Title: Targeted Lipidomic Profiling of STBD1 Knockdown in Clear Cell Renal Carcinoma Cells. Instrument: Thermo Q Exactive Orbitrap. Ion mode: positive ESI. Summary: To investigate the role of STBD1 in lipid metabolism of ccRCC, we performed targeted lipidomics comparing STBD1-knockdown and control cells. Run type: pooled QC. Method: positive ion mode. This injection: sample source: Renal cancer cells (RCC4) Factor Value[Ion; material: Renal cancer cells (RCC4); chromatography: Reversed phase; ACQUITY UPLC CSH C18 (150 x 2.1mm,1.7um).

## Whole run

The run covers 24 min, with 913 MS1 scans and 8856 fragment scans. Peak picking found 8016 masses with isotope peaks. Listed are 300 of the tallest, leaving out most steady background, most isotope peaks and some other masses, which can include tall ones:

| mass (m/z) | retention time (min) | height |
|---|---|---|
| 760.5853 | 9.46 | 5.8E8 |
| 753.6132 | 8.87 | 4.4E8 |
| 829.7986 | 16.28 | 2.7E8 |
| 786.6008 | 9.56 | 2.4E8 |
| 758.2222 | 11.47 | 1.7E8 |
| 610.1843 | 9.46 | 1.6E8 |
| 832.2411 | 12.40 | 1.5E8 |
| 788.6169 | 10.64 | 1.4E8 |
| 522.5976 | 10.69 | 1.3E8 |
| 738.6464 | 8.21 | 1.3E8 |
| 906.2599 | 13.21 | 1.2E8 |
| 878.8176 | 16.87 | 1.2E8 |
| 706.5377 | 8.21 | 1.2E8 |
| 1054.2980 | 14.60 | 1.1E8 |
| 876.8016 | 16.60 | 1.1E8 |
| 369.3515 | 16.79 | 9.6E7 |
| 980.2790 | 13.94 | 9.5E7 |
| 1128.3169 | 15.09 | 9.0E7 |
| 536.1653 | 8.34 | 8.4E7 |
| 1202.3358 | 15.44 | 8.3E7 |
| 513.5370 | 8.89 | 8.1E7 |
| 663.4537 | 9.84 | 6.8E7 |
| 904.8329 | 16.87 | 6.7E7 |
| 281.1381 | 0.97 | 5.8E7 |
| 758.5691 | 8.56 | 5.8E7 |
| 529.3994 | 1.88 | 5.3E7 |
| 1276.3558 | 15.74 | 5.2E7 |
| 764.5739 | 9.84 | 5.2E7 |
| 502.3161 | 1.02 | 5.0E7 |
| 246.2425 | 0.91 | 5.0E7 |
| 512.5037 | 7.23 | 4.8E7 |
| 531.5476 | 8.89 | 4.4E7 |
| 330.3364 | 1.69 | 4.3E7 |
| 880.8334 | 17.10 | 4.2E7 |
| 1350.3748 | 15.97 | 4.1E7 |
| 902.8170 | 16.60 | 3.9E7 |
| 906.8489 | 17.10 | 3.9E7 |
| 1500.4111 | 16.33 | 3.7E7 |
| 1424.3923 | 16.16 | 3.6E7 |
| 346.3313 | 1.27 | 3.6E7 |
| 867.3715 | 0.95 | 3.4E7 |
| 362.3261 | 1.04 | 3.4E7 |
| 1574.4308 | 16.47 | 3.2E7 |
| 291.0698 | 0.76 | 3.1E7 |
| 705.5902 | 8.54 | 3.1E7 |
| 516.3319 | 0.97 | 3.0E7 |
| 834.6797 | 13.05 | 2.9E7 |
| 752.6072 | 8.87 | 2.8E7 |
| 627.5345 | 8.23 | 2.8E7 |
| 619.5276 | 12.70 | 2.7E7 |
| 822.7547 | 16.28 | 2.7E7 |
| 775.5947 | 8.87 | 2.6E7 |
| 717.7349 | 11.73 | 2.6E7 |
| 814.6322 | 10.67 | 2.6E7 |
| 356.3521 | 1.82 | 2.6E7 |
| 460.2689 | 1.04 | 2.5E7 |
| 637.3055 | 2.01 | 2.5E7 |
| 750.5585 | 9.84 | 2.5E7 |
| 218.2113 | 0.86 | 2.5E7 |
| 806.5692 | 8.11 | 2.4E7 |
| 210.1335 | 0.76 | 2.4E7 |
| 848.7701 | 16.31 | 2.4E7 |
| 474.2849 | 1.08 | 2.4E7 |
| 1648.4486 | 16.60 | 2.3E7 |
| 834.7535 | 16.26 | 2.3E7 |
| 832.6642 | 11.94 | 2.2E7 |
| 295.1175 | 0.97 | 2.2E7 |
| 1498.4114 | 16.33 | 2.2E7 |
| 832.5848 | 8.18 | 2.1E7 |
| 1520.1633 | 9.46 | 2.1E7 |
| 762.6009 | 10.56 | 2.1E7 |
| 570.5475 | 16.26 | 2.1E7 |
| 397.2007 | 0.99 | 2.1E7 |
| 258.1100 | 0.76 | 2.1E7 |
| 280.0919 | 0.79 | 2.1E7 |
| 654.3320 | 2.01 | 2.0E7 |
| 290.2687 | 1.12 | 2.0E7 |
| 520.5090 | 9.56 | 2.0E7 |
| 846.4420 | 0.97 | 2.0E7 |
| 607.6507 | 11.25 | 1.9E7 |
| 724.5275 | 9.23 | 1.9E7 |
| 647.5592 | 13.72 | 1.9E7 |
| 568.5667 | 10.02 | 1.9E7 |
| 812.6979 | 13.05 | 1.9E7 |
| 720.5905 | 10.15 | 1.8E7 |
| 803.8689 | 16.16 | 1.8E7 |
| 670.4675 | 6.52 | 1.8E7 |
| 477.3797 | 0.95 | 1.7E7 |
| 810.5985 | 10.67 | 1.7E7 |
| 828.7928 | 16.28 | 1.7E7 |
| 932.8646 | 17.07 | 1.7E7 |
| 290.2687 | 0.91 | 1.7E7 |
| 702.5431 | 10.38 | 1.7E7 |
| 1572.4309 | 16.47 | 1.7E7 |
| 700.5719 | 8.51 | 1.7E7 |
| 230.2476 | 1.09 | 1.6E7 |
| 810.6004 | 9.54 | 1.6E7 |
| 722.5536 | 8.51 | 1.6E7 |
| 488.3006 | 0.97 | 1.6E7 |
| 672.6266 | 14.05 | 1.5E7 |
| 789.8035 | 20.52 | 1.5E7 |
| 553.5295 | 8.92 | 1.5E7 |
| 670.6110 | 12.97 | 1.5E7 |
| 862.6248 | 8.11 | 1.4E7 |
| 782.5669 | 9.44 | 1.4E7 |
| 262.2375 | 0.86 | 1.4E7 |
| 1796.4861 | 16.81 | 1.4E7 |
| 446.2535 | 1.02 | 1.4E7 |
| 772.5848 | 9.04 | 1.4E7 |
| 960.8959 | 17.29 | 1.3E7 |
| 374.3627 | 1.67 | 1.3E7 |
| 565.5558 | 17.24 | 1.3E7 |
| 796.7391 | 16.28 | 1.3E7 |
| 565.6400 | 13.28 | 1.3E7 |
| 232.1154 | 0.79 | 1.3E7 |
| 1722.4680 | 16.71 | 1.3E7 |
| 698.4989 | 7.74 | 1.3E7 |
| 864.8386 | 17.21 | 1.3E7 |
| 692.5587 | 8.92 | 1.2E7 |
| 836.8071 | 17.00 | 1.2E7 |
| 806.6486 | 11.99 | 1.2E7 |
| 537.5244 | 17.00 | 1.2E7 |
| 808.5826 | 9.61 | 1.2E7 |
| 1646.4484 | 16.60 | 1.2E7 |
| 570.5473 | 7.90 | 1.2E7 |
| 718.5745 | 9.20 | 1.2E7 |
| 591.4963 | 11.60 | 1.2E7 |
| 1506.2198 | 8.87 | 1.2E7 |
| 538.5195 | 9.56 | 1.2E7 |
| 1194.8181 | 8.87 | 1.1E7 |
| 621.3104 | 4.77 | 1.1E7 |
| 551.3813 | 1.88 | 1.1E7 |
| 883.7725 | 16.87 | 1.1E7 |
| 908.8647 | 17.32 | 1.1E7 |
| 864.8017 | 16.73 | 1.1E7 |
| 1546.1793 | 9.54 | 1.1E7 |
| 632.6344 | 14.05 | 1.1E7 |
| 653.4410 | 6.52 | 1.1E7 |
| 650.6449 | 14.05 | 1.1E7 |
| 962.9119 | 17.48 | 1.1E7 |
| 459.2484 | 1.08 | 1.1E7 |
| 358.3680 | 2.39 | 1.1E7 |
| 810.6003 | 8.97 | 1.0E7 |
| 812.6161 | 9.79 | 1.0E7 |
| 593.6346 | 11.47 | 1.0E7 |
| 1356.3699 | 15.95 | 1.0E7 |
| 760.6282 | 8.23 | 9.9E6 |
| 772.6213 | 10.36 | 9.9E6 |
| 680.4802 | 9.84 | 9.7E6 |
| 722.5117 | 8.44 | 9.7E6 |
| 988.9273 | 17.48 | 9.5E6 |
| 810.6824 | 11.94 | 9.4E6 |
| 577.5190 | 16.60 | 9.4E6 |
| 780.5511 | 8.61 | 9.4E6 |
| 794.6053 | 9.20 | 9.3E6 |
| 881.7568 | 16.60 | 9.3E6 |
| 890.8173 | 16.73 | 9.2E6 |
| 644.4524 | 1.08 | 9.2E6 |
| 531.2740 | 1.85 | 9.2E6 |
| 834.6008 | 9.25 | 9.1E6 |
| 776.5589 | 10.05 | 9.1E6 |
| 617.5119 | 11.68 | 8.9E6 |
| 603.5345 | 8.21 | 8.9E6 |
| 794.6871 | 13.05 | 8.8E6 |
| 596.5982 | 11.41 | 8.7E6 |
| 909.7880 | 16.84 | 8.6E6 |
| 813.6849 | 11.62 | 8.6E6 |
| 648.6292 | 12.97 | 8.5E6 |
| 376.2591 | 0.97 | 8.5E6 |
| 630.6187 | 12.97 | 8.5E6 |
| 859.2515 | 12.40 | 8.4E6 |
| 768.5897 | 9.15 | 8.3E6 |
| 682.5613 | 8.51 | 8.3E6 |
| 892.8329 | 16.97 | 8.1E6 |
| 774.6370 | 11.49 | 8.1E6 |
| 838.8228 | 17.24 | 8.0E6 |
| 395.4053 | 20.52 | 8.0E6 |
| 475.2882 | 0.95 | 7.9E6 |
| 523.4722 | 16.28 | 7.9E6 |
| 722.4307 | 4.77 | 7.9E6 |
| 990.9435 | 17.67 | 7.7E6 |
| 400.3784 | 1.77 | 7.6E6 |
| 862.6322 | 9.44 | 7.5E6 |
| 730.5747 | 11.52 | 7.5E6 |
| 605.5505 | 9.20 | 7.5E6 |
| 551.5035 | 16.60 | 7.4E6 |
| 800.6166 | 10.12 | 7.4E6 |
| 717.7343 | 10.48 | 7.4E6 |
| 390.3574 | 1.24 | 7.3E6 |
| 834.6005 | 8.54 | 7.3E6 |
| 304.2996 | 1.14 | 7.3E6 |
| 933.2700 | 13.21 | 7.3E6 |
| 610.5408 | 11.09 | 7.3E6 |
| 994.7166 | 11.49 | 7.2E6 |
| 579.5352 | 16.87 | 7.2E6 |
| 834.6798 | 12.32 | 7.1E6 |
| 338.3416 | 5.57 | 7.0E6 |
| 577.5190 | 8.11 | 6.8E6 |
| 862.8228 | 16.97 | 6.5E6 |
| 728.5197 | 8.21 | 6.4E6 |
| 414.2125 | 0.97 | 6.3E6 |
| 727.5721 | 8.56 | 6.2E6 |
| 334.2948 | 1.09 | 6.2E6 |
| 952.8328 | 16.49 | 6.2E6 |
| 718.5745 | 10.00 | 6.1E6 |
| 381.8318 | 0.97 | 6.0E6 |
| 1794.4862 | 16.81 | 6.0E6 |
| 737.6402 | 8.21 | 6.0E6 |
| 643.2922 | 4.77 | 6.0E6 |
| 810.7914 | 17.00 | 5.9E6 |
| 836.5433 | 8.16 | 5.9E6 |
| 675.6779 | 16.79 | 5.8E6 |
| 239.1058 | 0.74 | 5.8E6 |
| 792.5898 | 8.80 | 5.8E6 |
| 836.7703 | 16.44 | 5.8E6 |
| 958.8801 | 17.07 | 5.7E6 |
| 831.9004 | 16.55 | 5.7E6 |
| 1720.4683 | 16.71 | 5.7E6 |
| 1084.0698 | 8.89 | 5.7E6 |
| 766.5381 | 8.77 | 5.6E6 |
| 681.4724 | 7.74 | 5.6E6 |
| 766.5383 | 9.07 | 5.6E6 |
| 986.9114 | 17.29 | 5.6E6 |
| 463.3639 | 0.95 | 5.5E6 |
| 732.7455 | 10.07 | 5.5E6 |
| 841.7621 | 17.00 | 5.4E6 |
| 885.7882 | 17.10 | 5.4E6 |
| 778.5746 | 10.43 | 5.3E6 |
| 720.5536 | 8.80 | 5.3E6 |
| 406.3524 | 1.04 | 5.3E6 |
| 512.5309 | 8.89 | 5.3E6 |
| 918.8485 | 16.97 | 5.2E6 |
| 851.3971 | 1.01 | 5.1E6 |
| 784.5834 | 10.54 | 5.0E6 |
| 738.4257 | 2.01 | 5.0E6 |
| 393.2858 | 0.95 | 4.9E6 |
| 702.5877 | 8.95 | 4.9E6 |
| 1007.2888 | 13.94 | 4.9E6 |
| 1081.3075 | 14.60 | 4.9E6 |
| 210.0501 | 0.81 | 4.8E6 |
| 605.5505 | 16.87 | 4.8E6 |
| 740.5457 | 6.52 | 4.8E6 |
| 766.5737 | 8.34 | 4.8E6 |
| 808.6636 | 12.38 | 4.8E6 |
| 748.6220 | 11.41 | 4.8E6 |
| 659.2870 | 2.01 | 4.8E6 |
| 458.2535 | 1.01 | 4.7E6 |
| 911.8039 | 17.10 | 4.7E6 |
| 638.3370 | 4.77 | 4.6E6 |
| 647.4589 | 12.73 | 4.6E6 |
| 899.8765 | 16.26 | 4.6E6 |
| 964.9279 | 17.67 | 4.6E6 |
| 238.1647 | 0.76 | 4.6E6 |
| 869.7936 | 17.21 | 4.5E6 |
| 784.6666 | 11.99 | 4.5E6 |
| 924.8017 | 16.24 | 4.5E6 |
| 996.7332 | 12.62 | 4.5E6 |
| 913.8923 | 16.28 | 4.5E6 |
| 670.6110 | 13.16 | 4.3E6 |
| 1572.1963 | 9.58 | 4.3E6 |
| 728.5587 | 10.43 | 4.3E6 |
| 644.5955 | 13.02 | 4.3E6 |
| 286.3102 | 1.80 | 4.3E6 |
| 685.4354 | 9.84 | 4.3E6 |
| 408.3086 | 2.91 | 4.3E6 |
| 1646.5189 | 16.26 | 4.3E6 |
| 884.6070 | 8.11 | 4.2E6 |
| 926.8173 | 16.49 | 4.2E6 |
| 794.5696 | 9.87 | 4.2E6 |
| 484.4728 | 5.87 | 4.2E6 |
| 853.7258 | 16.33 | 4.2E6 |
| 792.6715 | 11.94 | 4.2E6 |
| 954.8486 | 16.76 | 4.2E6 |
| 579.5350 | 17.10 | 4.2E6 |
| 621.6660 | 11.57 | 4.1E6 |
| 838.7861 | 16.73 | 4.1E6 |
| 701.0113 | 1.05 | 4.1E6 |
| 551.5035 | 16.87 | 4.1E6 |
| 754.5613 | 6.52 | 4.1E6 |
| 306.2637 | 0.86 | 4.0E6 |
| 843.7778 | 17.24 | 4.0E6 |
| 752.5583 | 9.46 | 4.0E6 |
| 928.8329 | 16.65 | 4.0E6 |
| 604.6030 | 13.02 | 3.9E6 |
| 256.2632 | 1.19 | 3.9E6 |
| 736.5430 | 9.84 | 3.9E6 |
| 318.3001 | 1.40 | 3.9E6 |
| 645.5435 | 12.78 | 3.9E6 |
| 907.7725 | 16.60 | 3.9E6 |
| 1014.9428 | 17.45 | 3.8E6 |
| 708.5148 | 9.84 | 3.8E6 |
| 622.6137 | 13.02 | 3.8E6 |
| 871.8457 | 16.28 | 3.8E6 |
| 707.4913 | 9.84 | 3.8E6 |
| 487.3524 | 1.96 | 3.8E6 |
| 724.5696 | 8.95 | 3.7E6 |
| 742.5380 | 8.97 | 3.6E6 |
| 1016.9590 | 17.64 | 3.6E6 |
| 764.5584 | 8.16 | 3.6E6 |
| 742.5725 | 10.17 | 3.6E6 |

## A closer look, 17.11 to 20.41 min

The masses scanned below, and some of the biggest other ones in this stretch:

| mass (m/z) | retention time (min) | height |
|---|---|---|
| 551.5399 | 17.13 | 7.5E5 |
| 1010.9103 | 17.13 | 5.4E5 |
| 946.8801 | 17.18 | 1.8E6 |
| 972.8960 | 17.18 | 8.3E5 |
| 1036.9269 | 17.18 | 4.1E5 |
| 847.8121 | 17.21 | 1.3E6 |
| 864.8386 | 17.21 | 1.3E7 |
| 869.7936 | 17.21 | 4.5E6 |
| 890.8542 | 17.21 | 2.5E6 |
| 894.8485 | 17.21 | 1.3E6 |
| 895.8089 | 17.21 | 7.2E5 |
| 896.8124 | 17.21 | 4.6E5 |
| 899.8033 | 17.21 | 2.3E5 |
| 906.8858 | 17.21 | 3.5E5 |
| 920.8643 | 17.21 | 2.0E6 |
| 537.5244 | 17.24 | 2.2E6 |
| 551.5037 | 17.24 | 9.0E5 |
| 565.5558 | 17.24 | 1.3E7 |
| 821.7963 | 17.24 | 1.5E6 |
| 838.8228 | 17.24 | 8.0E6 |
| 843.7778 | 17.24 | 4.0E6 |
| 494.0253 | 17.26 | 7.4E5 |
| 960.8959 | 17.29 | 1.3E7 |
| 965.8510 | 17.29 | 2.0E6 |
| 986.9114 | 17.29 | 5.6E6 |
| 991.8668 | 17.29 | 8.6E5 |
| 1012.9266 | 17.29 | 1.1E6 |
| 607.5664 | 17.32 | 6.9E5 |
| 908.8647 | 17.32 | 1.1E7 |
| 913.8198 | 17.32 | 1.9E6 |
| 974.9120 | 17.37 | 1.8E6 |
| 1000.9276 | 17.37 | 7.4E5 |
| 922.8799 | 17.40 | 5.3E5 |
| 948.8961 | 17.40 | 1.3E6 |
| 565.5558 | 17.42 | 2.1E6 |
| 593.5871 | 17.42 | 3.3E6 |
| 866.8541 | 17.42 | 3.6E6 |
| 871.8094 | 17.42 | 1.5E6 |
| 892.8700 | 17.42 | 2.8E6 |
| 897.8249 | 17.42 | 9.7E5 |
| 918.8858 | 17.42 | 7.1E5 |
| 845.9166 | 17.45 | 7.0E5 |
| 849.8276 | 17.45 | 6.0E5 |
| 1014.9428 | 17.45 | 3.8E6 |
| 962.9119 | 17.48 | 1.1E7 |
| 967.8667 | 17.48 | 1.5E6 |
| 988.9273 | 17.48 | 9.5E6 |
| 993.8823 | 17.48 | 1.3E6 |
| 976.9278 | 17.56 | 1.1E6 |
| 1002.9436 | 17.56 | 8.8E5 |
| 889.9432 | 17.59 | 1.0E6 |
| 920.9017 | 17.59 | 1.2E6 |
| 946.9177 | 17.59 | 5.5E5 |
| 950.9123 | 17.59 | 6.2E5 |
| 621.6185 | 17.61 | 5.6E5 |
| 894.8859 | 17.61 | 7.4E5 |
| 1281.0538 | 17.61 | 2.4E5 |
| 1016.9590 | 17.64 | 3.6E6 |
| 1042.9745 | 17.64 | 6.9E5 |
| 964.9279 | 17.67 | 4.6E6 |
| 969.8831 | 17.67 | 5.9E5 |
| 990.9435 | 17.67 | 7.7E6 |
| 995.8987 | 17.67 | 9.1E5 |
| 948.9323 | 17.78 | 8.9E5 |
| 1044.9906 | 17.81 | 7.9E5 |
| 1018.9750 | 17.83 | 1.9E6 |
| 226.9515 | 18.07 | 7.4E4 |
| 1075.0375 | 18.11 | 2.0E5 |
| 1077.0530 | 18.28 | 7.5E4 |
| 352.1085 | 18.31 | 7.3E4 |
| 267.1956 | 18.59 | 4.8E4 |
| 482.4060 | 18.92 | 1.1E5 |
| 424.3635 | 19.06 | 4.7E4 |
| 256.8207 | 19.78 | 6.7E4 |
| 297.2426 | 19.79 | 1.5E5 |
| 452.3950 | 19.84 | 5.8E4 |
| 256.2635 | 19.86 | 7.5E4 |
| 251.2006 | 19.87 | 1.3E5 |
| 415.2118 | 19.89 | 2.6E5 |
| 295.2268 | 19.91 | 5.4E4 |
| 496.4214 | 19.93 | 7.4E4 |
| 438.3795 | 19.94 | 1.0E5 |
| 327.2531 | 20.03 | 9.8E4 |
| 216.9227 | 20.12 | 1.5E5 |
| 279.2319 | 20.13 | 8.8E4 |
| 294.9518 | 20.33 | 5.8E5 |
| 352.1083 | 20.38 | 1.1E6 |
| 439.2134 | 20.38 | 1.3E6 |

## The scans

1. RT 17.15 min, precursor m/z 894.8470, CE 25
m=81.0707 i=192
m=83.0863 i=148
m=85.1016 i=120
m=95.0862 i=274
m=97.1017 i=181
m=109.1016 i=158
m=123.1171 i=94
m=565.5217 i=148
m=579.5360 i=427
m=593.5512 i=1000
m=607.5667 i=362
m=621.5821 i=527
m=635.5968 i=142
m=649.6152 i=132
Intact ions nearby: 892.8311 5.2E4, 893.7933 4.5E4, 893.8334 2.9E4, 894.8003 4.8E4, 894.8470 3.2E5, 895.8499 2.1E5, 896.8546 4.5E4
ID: Level 3: TG 53:0 | C56H108O6 | [M+NH4]+. Sum composition; the individual chains are not resolved.
Peak formulas, by exact mass: 81.0707 = C6H9+; 83.0863 = C6H11+; 85.1016 = C6H13+; 95.0862 = C7H11+; 97.1017 = C7H13+; 109.1016 = C8H13+; 123.1171 = C9H15+; 565.5217 = C36H69O4+; 579.5360 = C37H71O4+; 593.5512 = C38H73O4+; 649.6152 = C42H81O4+

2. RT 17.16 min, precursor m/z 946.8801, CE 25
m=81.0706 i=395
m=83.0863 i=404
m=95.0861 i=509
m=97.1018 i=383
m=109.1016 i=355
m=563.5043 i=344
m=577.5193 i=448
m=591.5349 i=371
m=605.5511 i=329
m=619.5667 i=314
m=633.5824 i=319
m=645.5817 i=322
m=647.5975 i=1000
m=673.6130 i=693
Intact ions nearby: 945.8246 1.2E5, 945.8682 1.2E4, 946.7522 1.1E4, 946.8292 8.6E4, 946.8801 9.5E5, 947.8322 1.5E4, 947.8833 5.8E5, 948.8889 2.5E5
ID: Lipid: TG 57:2 (C60H112O6, [M+NH4]+). Only the total of carbons and double bonds is known.
Peak formulas, by exact mass: 81.0706 = C6H9+; 83.0863 = C6H11+; 95.0861 = C7H11+; 97.1018 = C7H13+; 109.1016 = C8H13+; 563.5043 = C36H67O4+; 605.5511 = C39H73O4+; 633.5824 = C41H77O4+

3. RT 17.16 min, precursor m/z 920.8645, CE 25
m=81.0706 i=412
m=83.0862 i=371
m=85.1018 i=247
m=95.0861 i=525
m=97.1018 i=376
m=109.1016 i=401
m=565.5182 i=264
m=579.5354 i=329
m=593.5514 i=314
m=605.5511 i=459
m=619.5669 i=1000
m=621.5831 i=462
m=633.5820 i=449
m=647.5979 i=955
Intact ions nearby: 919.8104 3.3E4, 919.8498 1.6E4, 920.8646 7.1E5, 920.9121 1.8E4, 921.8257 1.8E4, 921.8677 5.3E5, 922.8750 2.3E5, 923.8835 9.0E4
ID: Level 3: TG 55:1 | C58H110O6 | [M+NH4]+. Only the total of carbons and double bonds is known.
Peak formulas, by exact mass: 81.0706 = C6H9+; 83.0862 = C6H11+; 85.1018 = C6H13+; 95.0861 = C7H11+; 97.1018 = C7H13+; 109.1016 = C8H13+; 579.5354 = C37H71O4+; 593.5514 = C38H73O4+; 605.5511 = C39H73O4+; 619.5669 = C40H75O4+; 621.5831 = C40H77O4+

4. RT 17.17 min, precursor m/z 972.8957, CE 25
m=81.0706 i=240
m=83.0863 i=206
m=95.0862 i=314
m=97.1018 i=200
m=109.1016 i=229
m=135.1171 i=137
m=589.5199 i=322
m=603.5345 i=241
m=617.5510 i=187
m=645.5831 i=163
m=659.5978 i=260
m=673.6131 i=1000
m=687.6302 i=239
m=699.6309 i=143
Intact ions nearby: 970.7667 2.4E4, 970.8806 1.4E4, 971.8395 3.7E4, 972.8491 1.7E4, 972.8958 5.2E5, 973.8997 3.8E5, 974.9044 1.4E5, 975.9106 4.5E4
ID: triacylglycerol; TG 59:3; C62H114O6; [M+NH4]+. Sum composition; the individual chains are not resolved.
Peak formulas, by exact mass: 81.0706 = C6H9+; 83.0863 = C6H11+; 95.0862 = C7H11+; 97.1018 = C7H13+; 109.1016 = C8H13+; 135.1171 = C10H15+; 589.5199 = C38H69O4+; 617.5510 = C40H73O4+; 645.5831 = C42H77O4+; 687.6302 = C45H83O4+; 699.6309 = C46H83O4+

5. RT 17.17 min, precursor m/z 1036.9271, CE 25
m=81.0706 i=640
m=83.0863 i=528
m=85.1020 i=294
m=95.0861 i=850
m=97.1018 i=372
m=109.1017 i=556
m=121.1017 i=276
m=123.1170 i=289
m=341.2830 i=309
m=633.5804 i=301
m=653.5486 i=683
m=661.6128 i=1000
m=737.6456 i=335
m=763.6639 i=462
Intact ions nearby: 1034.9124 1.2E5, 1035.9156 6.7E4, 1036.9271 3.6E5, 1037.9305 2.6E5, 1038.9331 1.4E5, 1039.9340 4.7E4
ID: Ion formula C67H122NO6+; adduct and structure open. Confidence 0.92.
Peak formulas, by exact mass: 81.0706 = C6H9+; 83.0863 = C6H11+; 85.1020 = C6H13+; 95.0861 = C7H11+; 97.1018 = C7H13+; 109.1017 = C8H13+; 121.1017 = C9H13+; 123.1170 = C9H15+; 737.6456 = C49H85O4+; 763.6639 = C51H87O4+

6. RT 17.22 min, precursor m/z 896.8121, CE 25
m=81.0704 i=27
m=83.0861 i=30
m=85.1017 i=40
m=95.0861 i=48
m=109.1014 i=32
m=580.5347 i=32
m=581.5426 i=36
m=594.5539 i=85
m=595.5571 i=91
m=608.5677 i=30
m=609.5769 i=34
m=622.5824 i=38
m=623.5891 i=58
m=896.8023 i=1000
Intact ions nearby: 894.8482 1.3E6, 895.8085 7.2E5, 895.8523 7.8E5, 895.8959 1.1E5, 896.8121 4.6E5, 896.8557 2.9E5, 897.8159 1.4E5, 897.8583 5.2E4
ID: Small ions: 109.1014 C8H13+, 95.0861 C7H11+, 85.1017 C6H13+, 83.0861 C6H11+, 81.0704 C6H9+. No confident formula. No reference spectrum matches.

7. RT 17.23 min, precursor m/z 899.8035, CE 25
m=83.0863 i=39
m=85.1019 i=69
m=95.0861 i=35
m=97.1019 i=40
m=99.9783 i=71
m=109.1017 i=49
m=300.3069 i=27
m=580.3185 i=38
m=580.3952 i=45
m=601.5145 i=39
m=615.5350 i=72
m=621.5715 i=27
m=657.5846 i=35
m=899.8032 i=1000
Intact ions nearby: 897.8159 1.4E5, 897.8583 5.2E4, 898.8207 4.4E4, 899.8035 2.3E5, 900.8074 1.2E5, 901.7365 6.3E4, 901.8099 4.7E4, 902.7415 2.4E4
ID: Comes out with scan 1, and the two masses fit one molecule, C56H108O6, as [M+NH4]+ there and [M+Na]+ here. That would make the ion C56H108NaO6+.
Peak formulas, by exact mass: 83.0863 = C6H11+; 85.1019 = C6H13+; 95.0861 = C7H11+; 97.1019 = C7H13+; 109.1017 = C8H13+; 615.5350 = C38H72NaO4+; 899.8032 = C56H108NaO6+ precursor

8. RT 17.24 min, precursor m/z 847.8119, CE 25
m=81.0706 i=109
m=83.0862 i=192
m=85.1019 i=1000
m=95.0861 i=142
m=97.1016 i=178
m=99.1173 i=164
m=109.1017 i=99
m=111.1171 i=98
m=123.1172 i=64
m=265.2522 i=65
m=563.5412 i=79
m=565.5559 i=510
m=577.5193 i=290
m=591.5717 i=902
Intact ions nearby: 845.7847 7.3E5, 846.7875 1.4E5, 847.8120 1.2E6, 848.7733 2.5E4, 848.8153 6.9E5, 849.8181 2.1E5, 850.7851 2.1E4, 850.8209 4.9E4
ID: Tentative composition C55H107O5+.
Peak formulas, by exact mass: 81.0706 = C6H9+; 83.0862 = C6H11+; 85.1019 = C6H13+; 95.0861 = C7H11+; 97.1016 = C7H13+; 99.1173 = C7H15+; 109.1017 = C8H13+; 111.1171 = C8H15+; 123.1172 = C9H15+; 563.5412 = C37H71O3+

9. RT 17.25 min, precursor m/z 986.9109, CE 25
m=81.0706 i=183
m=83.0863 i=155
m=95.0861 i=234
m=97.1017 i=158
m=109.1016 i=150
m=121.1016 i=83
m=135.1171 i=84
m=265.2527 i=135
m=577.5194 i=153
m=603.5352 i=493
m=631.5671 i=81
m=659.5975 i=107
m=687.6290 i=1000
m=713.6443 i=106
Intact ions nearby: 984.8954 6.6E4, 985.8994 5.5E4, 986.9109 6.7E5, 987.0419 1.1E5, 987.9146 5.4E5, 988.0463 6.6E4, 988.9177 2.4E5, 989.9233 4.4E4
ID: Level 3: TG 60:3 | C63H116O6 | [M+NH4]+. Sum composition; the individual chains are not resolved.
Peak formulas, by exact mass: 81.0706 = C6H9+; 83.0863 = C6H11+; 95.0861 = C7H11+; 97.1017 = C7H13+; 109.1016 = C8H13+; 121.1016 = C9H13+; 135.1171 = C10H15+; 631.5671 = C41H75O4+

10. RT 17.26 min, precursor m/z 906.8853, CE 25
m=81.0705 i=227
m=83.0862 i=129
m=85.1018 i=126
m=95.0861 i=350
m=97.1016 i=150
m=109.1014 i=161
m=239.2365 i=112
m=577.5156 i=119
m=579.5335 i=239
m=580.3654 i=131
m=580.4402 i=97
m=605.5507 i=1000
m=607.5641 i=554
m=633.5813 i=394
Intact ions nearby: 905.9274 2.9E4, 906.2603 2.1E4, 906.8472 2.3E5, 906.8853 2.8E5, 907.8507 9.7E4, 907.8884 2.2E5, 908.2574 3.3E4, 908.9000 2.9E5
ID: Small ions: 109.1014 C8H13+, 97.1016 C7H13+, 95.0861 C7H11+, 85.1018 C6H13+, 83.0862 C6H11+, 81.0705 C6H9+. No confident formula. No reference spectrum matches.

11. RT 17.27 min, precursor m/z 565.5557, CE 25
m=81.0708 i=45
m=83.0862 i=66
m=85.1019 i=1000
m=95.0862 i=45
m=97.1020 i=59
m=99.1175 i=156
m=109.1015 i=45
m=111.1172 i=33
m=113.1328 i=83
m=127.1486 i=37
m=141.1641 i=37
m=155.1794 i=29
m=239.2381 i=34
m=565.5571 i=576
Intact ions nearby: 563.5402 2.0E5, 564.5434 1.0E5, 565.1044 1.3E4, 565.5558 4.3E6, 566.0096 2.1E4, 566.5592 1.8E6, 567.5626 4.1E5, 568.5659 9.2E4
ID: Tentative composition C37H73O3+. A better scan would help confirm this. Confidence 0.86.
Peak formulas, by exact mass: 81.0708 = C6H9+; 83.0862 = C6H11+; 85.1019 = C6H13+; 95.0862 = C7H11+; 97.1020 = C7H13+; 99.1175 = C7H15+; 109.1015 = C8H13+; 113.1328 = C8H17+; 565.5571 = C37H73O3+ precursor

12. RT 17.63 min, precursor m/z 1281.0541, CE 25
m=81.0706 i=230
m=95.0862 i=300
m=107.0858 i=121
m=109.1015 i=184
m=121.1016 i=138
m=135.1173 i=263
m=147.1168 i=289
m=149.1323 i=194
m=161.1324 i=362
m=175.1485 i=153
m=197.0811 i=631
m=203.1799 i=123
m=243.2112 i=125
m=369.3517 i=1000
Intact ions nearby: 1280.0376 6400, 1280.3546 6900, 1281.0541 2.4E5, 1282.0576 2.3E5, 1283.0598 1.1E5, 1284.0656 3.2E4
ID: Small ions: 135.1173 C10H15+, 121.1016 C9H13+, 109.1015 C8H13+, 107.0858 C8H11+, 95.0862 C7H11+, 81.0706 C6H9+. No confident formula. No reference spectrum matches.

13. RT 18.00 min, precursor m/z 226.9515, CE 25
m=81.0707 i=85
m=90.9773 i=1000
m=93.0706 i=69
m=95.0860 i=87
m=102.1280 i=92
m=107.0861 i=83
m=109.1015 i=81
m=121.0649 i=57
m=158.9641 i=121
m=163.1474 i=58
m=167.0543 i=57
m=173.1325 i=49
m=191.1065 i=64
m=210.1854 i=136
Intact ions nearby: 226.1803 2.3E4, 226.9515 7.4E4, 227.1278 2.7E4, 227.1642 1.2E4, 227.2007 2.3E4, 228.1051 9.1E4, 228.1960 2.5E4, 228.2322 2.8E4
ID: Likely salt cluster ion. Confidence 0.97. The spectrum may be mixed.

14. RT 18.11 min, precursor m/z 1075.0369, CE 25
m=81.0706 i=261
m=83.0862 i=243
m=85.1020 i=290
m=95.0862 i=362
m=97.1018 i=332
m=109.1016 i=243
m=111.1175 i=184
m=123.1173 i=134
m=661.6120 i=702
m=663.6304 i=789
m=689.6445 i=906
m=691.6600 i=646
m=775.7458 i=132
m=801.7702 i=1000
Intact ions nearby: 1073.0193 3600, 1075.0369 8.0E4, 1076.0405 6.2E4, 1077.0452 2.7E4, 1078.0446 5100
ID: Tentative composition C69H136NO6+.

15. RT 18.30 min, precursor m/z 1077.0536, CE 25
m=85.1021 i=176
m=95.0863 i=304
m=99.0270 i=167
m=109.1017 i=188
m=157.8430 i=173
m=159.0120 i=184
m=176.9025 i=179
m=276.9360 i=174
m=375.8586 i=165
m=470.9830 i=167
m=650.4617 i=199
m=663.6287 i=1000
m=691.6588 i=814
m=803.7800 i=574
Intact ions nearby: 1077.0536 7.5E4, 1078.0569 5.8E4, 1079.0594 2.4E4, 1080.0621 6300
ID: Small ions: 109.1017 C8H13+, 95.0863 C7H11+. No confident formula. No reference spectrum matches.

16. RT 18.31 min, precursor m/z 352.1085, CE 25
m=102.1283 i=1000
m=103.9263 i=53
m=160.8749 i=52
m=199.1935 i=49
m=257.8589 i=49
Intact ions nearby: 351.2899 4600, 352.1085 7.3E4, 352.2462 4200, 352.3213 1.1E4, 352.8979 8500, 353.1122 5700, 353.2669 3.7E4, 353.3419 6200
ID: Small ions: 102.1283 C6H16N+. Formula candidates: C9H22NO13+ 0.38. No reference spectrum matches.

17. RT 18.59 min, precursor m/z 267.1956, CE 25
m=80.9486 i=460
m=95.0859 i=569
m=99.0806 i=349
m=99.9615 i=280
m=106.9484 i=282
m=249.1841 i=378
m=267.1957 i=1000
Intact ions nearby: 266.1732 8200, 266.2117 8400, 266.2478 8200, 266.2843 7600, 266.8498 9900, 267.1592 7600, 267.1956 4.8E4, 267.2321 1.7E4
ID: Tentative composition C16H27O3+.

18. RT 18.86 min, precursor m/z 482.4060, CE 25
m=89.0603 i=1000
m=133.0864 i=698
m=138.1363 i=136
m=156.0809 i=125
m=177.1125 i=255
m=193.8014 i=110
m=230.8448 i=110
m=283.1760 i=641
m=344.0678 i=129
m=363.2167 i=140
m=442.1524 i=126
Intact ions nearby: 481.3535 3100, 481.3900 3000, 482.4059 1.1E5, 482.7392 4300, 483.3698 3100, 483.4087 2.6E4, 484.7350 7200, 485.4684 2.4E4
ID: Tentatively CCCCCCCCCCCCCOCCOCCOCCOCCOCCOCCO or a related isomer (C25H52O7, [M+NH4]+). Confidence 0.52. Class: Organooxygen compounds.
Peak formulas, by exact mass: 283.1760 = C12H27O7+ (C13H29N lost)
Structure candidates for C25H52O7 [M+NH4]+, most likely first: CCCCCCCCCCCCCOCCOCCOCCOCCOCCOCCO (0.31); none of these (0.69)

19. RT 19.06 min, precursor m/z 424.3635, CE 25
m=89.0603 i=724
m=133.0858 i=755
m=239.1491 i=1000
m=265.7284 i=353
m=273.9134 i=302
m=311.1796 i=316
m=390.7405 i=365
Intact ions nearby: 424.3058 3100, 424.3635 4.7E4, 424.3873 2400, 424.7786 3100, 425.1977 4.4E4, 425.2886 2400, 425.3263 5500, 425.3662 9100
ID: [M+NH4]+ of C22H46O6; probably Laureth-5, CCCCCCCCCCCCOCCOCCOCCOCCOCCO or a near isomer. Confidence 0.86.
Peak formulas, by exact mass: 239.1491 = C10H23O6+ (C12H27N lost)
Structure candidates for C22H46O6 [M+NH4]+, most likely first: Laureth-5, CCCCCCCCCCCCOCCOCCOCCOCCOCCO (0.49); CCCCCCCCCCC(C)OCCOCCOCCOCCOCCO (0.06); none of these (0.45)

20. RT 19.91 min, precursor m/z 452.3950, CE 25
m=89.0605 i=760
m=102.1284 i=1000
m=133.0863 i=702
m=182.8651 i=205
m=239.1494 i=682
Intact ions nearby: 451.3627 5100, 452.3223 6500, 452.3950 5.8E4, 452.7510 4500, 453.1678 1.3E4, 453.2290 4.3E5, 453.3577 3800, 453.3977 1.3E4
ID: Tentative composition C24H54NO6+. Confidence 0.85.
Peak formulas, by exact mass: 239.1494 = C10H23O6+

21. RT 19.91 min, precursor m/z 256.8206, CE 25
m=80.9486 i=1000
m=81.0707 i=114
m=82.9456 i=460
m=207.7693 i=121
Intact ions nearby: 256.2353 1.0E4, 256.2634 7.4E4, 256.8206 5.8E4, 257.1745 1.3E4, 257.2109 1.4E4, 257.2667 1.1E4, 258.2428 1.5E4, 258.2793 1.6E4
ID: Likely inorganic or metal-containing ion. A better scan would help confirm this. Confidence 0.78.

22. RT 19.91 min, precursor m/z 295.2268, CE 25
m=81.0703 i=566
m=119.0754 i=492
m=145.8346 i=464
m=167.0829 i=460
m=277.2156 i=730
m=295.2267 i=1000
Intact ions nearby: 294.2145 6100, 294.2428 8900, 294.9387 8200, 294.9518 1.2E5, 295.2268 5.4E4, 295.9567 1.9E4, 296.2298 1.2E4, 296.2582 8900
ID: Tentative composition C18H31O3+. The spectrum may be mixed.

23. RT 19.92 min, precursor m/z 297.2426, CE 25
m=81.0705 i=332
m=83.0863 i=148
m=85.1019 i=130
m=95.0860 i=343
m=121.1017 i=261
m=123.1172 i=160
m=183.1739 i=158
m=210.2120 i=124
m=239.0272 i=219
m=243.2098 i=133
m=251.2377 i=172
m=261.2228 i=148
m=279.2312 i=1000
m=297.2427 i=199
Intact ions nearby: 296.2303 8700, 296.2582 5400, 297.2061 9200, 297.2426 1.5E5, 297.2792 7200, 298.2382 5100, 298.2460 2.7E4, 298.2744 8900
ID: Ion formula C18H33O3+; adduct and structure open. Confidence 1.00.
Peak formulas, by exact mass: 81.0705 = C6H9+; 83.0863 = C6H11+; 85.1019 = C6H13+; 95.0860 = C7H11+; 121.1017 = C9H13+ (C9H20O3 lost); 123.1172 = C9H15+ (C9H18O3 lost); 251.2377 = C17H31O+ (CH2O2 lost); 261.2228 = C18H29O+ (2 H2O lost); 297.2427 = C18H33O3+ precursor

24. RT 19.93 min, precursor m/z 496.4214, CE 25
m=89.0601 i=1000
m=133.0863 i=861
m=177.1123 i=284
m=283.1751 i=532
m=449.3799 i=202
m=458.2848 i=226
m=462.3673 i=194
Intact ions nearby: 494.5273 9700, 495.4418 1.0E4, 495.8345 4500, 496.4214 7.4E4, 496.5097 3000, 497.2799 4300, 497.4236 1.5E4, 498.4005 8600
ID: C26H58NO7+; most likely C26H54O7 as [M+NH4]+. No structure assigned. Confidence 0.89.

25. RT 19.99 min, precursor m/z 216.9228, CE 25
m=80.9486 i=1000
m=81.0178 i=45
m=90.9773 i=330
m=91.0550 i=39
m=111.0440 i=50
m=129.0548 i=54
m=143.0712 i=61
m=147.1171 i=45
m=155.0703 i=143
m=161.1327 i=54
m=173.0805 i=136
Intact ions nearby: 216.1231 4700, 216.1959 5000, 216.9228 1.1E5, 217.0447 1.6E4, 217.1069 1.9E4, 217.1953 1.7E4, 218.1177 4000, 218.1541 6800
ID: Probably not a sample metabolite as such: salt cluster ion, C2H2O4ClNa4+. Confidence 0.97.

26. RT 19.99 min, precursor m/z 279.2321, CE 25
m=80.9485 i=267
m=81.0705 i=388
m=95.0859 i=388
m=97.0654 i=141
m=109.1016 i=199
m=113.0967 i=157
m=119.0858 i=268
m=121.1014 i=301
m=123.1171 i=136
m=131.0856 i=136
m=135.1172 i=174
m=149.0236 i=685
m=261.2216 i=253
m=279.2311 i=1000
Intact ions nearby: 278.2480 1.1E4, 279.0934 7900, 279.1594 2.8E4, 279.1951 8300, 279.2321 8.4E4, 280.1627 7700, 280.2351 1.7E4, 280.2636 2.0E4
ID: Precursor loses H2O to 261.2216. Small ions: 135.1172 C10H15+, 123.1171 C9H15+, 121.1014 C9H13+, 119.0858 C9H11+, 113.0967 C7H13O+, 109.1016 C8H13+, 97.0654 C6H9O+, 95.0859 C7H11+, 81.0705 C6H9+. No confident formula. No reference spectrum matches.

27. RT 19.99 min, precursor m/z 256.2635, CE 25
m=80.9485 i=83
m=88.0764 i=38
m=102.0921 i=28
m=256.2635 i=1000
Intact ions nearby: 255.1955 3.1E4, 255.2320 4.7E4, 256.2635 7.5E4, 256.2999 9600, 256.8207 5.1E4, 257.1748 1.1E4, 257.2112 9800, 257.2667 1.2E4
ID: Ion formula C16H34NO+; adduct and structure open.

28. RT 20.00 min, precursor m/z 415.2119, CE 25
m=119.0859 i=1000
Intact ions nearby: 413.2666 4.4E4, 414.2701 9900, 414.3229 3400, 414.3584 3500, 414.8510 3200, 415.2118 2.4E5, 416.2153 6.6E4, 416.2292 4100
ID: Tentative composition C24H31O6+. Confidence 0.69.
Peak formulas, by exact mass: 119.0859 = C9H11+
Structure candidates for C24H30O6 [M+H]+, most likely first: Dimethyldibenzylidene sorbitol, Cc1ccc(C2OC3COC(c4ccc(C)c(C)c4)OC3C(C(O)CO)O2)cc1C (0.11); CCc1ccc(C2OC3COC(c4ccc(CC)cc4)OC3C(C(O)CO)O2)cc1 (0.06); none of these (0.83)

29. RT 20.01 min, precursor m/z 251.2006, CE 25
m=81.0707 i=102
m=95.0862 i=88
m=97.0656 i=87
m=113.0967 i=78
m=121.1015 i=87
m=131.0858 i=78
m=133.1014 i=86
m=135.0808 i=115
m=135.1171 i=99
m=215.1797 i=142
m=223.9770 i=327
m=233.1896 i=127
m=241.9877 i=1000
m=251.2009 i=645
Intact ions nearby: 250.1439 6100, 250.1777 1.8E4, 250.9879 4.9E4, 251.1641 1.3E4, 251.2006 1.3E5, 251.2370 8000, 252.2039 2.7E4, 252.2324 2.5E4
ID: Ion formula C16H27O2+; adduct and structure open.

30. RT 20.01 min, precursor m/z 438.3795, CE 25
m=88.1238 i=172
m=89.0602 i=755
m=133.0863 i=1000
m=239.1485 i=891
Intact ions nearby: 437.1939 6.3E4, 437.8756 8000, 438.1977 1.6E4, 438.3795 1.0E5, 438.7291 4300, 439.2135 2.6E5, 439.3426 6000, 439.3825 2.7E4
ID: Tentative composition C23H52NO6+. Confidence 0.53.
Structure candidates for C23H48O6 [M+NH4]+, most likely first: 2-[2-[2-[2-(2-tridecoxyethoxy)ethoxy]ethoxy]ethoxy]ethanol, CCCCCCCCCCCCCOCCOCCOCCOCCOCCO (0.17); none of these (0.83)

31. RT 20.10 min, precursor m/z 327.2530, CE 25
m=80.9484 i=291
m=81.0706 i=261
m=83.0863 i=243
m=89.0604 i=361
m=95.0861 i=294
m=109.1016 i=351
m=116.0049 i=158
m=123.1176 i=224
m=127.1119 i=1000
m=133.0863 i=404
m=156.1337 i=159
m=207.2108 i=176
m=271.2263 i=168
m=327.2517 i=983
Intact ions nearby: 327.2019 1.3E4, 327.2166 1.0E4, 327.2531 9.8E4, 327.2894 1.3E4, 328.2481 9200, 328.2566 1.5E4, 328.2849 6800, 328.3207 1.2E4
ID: Formula candidates: C19H35O4+ 0.85. Top candidate: [M+H]+ of C19H34O4. Under C19H35O4+: assigned product ions: 207.2108 C15H27+, 127.1119 C8H15O+, 123.1176 C9H15+, 109.1016 C8H13+, 95.0861 C7H11+, 83.0863 C6H11+, 81.0706 C6H9+. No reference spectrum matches.

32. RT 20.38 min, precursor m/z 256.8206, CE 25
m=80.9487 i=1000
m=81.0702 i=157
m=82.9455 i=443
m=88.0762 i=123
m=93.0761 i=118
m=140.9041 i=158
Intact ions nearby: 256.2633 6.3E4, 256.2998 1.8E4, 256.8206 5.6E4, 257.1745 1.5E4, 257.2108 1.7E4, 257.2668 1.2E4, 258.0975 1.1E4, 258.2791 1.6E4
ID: Likely inorganic or metal-containing ion. Confidence 0.80.

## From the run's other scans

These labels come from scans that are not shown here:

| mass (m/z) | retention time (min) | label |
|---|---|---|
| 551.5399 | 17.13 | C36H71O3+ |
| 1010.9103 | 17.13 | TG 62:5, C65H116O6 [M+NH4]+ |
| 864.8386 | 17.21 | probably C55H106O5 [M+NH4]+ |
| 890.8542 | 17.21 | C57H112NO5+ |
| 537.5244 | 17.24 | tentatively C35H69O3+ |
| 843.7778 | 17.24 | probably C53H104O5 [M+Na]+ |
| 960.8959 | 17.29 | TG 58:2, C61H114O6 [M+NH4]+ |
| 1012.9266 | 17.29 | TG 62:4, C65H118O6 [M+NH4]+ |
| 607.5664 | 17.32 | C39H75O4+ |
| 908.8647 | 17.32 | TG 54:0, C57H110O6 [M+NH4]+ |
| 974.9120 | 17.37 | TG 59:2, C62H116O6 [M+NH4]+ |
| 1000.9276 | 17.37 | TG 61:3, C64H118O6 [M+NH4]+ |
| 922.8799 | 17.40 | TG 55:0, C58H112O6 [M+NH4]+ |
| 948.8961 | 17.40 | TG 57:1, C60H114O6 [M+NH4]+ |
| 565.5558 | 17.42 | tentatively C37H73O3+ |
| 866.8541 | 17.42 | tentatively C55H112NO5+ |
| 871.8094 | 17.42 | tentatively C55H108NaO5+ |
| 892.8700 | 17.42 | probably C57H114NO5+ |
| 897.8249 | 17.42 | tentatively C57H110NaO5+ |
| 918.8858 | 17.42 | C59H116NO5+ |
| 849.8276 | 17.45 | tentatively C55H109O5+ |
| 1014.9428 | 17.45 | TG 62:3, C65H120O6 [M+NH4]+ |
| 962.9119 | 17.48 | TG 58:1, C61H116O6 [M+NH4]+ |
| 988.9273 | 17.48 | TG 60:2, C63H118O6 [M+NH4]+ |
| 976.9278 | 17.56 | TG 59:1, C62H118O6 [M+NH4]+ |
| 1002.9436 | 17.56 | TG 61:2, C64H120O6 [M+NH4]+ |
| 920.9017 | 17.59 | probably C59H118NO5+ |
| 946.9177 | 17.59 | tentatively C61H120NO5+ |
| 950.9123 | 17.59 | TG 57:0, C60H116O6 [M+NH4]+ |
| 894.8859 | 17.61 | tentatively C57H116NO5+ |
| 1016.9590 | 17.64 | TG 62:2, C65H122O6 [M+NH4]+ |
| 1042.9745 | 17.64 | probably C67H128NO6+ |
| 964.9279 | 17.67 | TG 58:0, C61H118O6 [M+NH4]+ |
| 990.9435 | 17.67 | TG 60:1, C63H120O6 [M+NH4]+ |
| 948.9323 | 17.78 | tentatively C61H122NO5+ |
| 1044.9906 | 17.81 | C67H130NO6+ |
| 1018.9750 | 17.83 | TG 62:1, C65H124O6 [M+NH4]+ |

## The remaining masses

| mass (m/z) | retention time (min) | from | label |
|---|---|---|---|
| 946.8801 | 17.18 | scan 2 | TG 57:2, C60H112O6 [M+NH4]+ |
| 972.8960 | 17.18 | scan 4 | TG 59:3, C62H114O6 [M+NH4]+ |
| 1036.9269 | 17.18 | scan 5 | C67H122NO6+ |
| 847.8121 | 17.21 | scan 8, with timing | probably [M+H]+ of the molecule that gives 864.8386 (C55H106O5) |
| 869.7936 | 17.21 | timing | probably [M+Na]+ of the molecule that gives 864.8386 (C55H106O5) |
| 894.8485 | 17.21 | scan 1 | TG 53:0, C56H108O6 [M+NH4]+ |
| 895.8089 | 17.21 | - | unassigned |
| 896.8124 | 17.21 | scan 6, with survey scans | probably an isotope peak of 895.8089 |
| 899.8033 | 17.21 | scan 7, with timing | probably [M+Na]+ of the molecule that gives 894.8485 (TG 53:0) |
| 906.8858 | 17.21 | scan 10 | unassigned |
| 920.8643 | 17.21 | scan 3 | TG 55:1, C58H110O6 [M+NH4]+ |
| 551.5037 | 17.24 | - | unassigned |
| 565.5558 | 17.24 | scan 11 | tentatively C37H73O3+ |
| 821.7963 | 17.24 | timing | probably [M+H]+ of the molecule that gives 843.7778 (C53H104O5) |
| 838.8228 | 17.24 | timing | probably [M+NH4]+ of the molecule that gives 843.7778 (C53H104O5) |
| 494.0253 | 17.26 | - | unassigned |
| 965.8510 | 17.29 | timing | probably [M+Na]+ of the molecule that gives 960.8959 (TG 58:2) |
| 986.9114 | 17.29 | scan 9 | TG 60:3, C63H116O6 [M+NH4]+ |
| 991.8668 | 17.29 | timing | probably [M+Na]+ of the molecule that gives 986.9114 (TG 60:3) |
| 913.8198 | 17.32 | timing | probably [M+Na]+ of the molecule that gives 908.8647 (TG 54:0) |
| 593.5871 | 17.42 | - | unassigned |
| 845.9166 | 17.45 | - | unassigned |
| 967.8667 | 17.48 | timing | probably [M+Na]+ of the molecule that gives 962.9119 (TG 58:1) |
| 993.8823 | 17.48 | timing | probably [M+Na]+ of the molecule that gives 988.9273 (TG 60:2) |
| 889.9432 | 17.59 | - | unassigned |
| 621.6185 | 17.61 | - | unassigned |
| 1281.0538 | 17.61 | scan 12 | unassigned |
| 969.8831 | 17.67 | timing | probably [M+Na]+ of the molecule that gives 964.9279 (TG 58:0) |
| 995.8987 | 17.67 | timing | probably [M+Na]+ of the molecule that gives 990.9435 (TG 60:1) |
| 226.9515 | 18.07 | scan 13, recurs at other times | probably a salt cluster ion (perhaps background, or a peak's tail) |
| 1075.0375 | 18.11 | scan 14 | tentatively C69H136NO6+ |
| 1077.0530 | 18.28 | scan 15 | unassigned |
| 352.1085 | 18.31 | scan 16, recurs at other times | unassigned (perhaps background, or a peak's tail) |
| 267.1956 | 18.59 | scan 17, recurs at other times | tentatively C16H27O3+ (perhaps background, or a peak's tail) |
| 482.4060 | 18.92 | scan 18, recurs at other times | tentatively CCCCCCCCCCCCCOCCOCCOCCOCCOCCOCCO or an isomer, C25H52O7 [M+NH4]+, usually a lab contaminant (perhaps background, or a peak's tail) |
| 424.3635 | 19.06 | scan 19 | likely Laureth-5 or an isomer, C22H46O6 [M+NH4]+, usually a lab contaminant |
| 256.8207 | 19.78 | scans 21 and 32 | probably an inorganic or metal-containing ion |
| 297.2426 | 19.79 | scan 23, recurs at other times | C18H33O3+ (perhaps background, or a peak's tail) |
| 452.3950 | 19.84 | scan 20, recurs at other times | tentatively C24H54NO6+ (perhaps background, or a peak's tail) |
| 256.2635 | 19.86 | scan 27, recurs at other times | probably C16H34NO+ (perhaps background, or a peak's tail) |
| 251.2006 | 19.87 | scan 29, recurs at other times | probably C16H27O2+ (perhaps background, or a peak's tail) |
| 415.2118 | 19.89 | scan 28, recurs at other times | tentatively C24H31O6+ (perhaps background, or a peak's tail) |
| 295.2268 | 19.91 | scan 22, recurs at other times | tentatively C18H31O3+ (the spectrum may be mixed) (perhaps background, or a peak's tail) |
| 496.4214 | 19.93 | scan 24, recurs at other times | probably C26H54O7 [M+NH4]+ (perhaps background, or a peak's tail) |
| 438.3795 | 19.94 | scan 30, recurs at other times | tentatively C23H52NO6+ (perhaps background, or a peak's tail) |
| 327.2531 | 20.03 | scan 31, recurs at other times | unassigned (perhaps background, or a peak's tail) |
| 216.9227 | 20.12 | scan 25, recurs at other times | probably a salt cluster ion (perhaps background, or a peak's tail) |
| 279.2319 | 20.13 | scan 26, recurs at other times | unassigned (perhaps background, or a peak's tail) |
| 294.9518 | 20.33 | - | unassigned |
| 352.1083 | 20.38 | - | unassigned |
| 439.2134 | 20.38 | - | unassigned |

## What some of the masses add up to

- At 17.21 min, 2 masses probably come from one molecule, TG 53:0 (C56H108O6): 894.8485 [M+NH4]+ and 899.8033 [M+Na]+.
- At 17.21 min, 3 masses probably come from one molecule, C55H106O5: 864.8386 [M+NH4]+, 847.8121 [M+H]+ and 869.7936 [M+Na]+.
- At 17.24 min, 3 masses probably come from one molecule, C53H104O5: 843.7778 [M+Na]+, 821.7963 [M+H]+ and 838.8228 [M+NH4]+.
- At 17.29 min, 2 masses probably come from one molecule, TG 60:3 (C63H116O6): 986.9114 [M+NH4]+ and 991.8668 [M+Na]+.
- At 17.29 min, 2 masses probably come from one molecule, TG 58:2 (C61H114O6): 960.8959 [M+NH4]+ and 965.8510 [M+Na]+.
- At 17.32 min, 2 masses probably come from one molecule, TG 54:0 (C57H110O6): 908.8647 [M+NH4]+ and 913.8198 [M+Na]+.
- At 17.48 min, 2 masses probably come from one molecule, TG 58:1 (C61H116O6): 962.9119 [M+NH4]+ and 967.8667 [M+Na]+.
- At 17.48 min, 2 masses probably come from one molecule, TG 60:2 (C63H118O6): 988.9273 [M+NH4]+ and 993.8823 [M+Na]+.
- At 17.67 min, 2 masses probably come from one molecule, TG 60:1 (C63H120O6): 990.9435 [M+NH4]+ and 995.8987 [M+Na]+.
- At 17.67 min, 2 masses probably come from one molecule, TG 58:0 (C61H118O6): 964.9279 [M+NH4]+ and 969.8831 [M+Na]+.